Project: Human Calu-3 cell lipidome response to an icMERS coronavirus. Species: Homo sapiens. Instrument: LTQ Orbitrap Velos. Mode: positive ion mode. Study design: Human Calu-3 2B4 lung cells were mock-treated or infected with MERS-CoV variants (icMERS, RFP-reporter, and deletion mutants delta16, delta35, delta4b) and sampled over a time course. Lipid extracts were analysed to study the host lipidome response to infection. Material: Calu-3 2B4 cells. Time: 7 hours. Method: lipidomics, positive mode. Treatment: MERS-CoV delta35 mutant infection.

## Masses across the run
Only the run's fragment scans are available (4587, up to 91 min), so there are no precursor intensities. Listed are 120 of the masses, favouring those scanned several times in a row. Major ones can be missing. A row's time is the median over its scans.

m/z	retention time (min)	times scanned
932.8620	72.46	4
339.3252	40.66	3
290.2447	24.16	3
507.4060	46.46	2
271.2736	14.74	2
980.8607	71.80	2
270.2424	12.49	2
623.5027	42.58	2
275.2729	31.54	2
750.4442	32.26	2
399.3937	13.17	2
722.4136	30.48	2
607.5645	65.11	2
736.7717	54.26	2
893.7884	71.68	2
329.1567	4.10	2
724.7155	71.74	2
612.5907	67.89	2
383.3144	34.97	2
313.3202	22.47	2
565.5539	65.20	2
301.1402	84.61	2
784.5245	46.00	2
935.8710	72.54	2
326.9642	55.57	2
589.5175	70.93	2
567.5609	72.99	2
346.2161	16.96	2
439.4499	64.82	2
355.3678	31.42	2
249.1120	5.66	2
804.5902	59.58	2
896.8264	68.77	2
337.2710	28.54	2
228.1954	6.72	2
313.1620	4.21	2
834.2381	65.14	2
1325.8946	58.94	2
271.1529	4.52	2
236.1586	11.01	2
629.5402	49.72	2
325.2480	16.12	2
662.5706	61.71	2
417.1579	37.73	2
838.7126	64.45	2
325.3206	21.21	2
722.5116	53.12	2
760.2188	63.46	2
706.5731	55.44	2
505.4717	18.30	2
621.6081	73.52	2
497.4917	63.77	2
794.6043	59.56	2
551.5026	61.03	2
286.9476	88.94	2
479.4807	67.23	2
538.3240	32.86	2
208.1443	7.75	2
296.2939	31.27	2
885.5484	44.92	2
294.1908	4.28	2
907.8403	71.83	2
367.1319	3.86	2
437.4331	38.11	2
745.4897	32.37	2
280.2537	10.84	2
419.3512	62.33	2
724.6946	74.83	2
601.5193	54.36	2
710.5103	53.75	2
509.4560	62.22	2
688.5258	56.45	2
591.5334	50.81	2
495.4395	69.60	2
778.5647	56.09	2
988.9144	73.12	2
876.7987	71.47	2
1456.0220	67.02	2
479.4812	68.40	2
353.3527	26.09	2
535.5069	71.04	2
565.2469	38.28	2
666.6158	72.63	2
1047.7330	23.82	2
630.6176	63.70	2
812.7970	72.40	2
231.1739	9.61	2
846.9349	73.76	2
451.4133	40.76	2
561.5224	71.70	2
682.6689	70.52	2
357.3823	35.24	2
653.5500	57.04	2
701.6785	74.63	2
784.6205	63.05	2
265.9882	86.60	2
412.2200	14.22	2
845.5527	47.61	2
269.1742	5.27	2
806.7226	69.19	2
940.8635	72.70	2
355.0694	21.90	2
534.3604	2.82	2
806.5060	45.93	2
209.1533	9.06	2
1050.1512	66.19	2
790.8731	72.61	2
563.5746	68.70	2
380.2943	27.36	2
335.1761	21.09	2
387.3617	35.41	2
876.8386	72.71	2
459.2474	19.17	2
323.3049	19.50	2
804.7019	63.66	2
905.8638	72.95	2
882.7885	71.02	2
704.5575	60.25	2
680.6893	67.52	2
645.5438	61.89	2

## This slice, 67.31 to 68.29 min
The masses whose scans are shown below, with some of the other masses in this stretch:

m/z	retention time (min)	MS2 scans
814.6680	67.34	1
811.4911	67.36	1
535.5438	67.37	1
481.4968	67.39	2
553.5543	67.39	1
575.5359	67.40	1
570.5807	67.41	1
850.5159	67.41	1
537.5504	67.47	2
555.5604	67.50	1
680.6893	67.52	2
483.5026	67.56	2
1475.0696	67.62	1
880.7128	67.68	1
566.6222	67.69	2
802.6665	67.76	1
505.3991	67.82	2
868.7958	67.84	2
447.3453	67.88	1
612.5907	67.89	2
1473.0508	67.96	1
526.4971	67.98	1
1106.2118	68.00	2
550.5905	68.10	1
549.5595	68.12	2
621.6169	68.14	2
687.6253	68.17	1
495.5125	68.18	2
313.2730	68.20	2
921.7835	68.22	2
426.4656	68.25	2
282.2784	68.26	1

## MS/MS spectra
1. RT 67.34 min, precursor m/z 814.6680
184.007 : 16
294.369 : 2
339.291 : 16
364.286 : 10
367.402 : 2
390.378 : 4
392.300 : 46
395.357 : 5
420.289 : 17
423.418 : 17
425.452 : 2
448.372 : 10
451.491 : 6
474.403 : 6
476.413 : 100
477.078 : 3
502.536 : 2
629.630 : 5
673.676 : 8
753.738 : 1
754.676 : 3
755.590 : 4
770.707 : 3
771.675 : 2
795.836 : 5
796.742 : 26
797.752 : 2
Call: Ion formula C47H93NO7P+; adduct and structure open. A better scan would help confirm this.
Assigned peaks: 423.418 C28H55O2+ | 364.286 C22H38NO3+ | 339.291 C24H37N+•

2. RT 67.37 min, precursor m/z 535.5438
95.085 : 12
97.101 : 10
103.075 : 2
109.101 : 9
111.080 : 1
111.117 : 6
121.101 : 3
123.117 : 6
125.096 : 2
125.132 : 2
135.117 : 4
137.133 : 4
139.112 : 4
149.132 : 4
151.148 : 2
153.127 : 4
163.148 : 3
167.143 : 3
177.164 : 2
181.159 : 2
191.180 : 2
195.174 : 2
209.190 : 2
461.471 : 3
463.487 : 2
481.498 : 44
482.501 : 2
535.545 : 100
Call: Likely inorganic or metal-containing ion. A better scan would help confirm this.

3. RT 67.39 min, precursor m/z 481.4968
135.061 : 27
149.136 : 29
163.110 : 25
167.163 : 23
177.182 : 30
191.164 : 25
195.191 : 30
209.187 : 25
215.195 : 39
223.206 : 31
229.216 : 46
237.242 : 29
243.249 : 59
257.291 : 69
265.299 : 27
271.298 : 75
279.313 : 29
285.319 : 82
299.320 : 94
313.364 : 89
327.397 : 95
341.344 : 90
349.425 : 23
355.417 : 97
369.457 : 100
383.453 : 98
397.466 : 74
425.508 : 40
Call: Tentative composition C32H65O2+. A better scan would help confirm this. Much of the strong signal is not assigned to this ion.

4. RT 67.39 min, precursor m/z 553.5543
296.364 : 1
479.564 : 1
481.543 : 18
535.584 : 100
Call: Likely inorganic or metal-containing ion.

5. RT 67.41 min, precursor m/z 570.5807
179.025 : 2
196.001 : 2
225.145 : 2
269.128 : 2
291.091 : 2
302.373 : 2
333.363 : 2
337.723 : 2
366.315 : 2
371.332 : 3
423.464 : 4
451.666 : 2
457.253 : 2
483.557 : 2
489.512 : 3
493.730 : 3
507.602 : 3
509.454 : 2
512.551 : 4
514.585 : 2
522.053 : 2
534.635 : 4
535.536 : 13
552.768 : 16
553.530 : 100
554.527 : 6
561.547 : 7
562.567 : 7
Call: Tentative composition C36H76NO3+. A better scan would help confirm this. Much of the strong signal is not assigned to this ion.

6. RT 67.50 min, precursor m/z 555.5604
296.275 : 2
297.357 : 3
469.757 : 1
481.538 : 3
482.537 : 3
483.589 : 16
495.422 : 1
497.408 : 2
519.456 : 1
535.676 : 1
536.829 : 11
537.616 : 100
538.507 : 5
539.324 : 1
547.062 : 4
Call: Likely inorganic or metal-containing ion.

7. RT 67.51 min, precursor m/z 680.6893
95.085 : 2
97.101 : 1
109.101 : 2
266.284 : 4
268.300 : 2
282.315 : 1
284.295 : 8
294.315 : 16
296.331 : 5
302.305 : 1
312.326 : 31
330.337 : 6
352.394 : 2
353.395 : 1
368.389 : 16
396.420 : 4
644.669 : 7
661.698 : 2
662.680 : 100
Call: Level 3: C44H89NO3 | [M+H]+ | Cer 44:0;O2 or isomer. Sum composition; the individual chains are not resolved. Class: ceramide.
Assigned peaks: 662.680 C44H88NO2+ | 644.669 C44H86NO+ | 368.389 C24H50NO+ | 330.337 C20H44NO2+ | 312.326 C20H42NO+ | 294.315 C20H40N+ | 284.295 C18H38NO+ | 282.315 C19H40N+ | 268.300 C18H38N+ | 109.101 C8H13+

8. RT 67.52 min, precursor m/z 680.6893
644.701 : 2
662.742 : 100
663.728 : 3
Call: Ion formula C44H90NO3+; adduct and structure open. A better scan would help confirm this. Much of the strong signal is not assigned to this ion.

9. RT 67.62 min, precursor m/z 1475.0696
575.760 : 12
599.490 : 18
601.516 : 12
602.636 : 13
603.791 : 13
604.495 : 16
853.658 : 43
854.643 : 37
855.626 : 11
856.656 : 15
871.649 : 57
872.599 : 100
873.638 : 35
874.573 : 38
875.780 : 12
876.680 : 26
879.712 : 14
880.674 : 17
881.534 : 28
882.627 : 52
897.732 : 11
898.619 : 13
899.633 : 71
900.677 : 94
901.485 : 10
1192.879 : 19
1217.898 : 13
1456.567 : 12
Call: Tentative composition C81H154NO17P2+. A better scan would help confirm this. Much of the strong signal is not assigned to this ion.

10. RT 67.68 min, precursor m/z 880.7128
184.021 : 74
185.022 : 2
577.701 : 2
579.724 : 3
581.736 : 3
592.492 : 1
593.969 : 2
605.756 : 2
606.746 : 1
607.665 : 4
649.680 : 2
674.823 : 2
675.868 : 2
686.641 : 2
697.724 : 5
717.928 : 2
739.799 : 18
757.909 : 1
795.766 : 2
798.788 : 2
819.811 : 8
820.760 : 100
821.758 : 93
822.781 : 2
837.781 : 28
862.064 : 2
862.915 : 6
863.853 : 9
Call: Tentative composition C50H100NNaO7P+. Another ion of the same compound would help confirm this. Much of the strong signal is not assigned to this ion.

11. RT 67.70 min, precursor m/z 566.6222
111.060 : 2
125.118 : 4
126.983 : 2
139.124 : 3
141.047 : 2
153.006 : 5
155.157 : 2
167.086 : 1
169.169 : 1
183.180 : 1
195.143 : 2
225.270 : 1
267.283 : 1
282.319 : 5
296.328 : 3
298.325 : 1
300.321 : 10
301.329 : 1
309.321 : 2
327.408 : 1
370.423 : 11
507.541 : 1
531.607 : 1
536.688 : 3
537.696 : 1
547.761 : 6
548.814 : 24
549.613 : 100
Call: Tentative composition C38H80NO+. A better scan would help confirm this. Much of the strong signal is not assigned to this ion.

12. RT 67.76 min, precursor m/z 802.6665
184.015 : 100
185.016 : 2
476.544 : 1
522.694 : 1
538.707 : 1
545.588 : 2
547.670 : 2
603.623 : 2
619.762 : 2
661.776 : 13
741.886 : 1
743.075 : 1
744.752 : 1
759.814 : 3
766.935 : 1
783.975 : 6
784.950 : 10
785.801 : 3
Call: Probably PC O-38:1, C46H92NO7P, as [M+H]+. A better scan would help confirm this.
Assigned peaks: 184.015 C7H7NO3P+

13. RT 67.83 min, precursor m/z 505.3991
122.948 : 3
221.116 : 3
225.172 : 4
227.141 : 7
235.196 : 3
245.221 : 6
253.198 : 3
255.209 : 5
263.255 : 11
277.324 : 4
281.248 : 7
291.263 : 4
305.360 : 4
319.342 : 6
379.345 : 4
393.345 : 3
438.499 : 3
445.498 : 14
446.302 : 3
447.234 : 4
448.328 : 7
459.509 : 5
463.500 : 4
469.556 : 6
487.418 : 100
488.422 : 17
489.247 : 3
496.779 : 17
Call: Tentative composition C30H53N2O4+. A better scan would help confirm this. Much of the strong signal is not assigned to this ion.

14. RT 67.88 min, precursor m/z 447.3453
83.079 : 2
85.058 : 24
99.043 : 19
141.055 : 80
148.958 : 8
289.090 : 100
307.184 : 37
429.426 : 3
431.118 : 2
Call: Tentative composition C28H47O4+. A better scan would help confirm this. Much of the strong signal is not assigned to this ion.

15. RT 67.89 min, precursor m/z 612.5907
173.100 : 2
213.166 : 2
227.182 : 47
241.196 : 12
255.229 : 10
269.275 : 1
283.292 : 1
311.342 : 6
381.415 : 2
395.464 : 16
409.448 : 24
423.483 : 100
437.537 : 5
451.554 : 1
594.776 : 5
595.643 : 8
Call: Tentative composition C38H78NO4+.

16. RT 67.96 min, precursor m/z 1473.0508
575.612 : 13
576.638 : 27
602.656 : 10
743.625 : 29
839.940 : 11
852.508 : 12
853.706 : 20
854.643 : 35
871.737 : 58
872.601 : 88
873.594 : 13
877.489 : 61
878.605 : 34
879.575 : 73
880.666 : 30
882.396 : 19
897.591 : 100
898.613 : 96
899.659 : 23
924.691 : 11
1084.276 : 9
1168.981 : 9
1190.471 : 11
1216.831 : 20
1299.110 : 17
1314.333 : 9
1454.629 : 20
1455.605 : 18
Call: Tentative composition C81H152NO17P2+. Much of the strong signal is not assigned to this ion.

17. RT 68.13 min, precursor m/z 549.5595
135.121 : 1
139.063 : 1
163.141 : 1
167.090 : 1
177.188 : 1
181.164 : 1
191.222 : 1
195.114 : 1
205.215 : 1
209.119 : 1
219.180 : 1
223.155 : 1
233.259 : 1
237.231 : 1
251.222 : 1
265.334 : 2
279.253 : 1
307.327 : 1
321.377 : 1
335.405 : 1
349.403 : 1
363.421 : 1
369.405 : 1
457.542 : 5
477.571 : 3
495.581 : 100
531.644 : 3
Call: Tentative composition C37H73O2+. A better scan would help confirm this. Much of the strong signal is not assigned to this ion.

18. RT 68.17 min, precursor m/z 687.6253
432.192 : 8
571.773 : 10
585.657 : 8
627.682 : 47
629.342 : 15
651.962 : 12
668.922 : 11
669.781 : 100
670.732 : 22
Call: Likely inorganic or metal-containing ion.

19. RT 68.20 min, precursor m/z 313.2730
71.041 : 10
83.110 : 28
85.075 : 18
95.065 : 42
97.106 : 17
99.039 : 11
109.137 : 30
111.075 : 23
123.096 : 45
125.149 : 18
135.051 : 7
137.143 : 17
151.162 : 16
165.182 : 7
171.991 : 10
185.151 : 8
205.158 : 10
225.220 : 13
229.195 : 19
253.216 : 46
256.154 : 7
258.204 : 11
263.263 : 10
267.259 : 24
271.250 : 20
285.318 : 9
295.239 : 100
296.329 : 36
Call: Tentative composition C19H37O3+. Much of the strong signal is not assigned to this ion.

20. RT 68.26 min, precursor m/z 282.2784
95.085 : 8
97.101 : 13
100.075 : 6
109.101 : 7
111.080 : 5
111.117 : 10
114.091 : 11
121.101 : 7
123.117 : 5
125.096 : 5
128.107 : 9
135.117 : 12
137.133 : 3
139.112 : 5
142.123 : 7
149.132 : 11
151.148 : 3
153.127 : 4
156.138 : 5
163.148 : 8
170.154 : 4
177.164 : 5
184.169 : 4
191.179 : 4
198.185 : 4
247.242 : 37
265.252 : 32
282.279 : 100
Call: Tentatively the lipid FA 18:1 amide (C18H35NO, [M+H]+).
Assigned peaks: 282.279 precursor | 265.252 C18H33O+ | 247.242 C18H31+ | 198.185 C12H24NO+ | 184.169 C11H22NO+ | 170.154 C10H20NO+ | 156.138 C9H18NO+ | 153.127 C10H17O+ | 151.148 C11H19+ | 149.132 C11H17+ | 142.123 C8H16NO+ | 139.112 C9H15O+ | 137.133 C10H17+ | 135.117 C10H15+ | 128.107 C7H14NO+ | 125.096 C8H13O+ | 123.117 C9H15+ | 121.101 C9H13+ | 114.091 C6H12NO+ | 111.117 C8H15+ | 111.080 C7H11O+ | 109.101 C8H13+ | 100.075 C5H10NO+ | 97.101 C7H13+ | 95.085 C7H11+

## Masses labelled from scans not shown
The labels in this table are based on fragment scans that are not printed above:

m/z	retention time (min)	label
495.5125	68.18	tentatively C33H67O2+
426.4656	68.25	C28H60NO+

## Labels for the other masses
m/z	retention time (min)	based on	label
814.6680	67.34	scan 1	probably C47H93NO7P+
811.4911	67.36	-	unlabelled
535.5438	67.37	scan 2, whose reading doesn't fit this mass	unlabelled
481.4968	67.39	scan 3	tentatively C32H65O2+ (the spectrum may be mixed)
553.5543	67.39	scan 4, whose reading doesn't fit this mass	unlabelled
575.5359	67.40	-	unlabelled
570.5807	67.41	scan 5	tentatively C36H76NO3+ (the spectrum may be mixed)
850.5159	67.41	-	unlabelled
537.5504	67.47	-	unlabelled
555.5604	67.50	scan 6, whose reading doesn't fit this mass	unlabelled
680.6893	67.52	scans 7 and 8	tentatively Cer 44:0;O2 or an isomer, C44H89NO3 [M+H]+
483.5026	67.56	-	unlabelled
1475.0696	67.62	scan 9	tentatively C81H154NO17P2+ (the spectrum may be mixed)
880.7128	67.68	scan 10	tentatively C50H100NNaO7P+ (the spectrum may be mixed)
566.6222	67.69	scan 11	tentatively C38H80NO+ (the spectrum may be mixed)
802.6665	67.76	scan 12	likely PC O-38:1, C46H92NO7P [M+H]+
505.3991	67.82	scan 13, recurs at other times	tentatively C30H53N2O4+ (the spectrum may be mixed) (perhaps background, or a peak's tail)
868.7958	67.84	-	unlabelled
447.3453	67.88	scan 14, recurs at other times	tentatively C28H47O4+ (the spectrum may be mixed) (perhaps background, or a peak's tail)
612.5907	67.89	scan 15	tentatively C38H78NO4+
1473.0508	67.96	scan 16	tentatively C81H152NO17P2+ (the spectrum may be mixed)
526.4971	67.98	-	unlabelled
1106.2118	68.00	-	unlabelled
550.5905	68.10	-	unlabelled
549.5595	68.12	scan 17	tentatively C37H73O2+ (the spectrum may be mixed)
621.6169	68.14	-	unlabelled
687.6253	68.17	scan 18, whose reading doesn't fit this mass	unlabelled
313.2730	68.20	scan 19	tentatively C19H37O3+ (the spectrum may be mixed)
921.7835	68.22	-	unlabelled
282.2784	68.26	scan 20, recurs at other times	tentatively FA 18:1 amide, C18H35NO [M+H]+, usually a lab contaminant (perhaps background, or a peak's tail)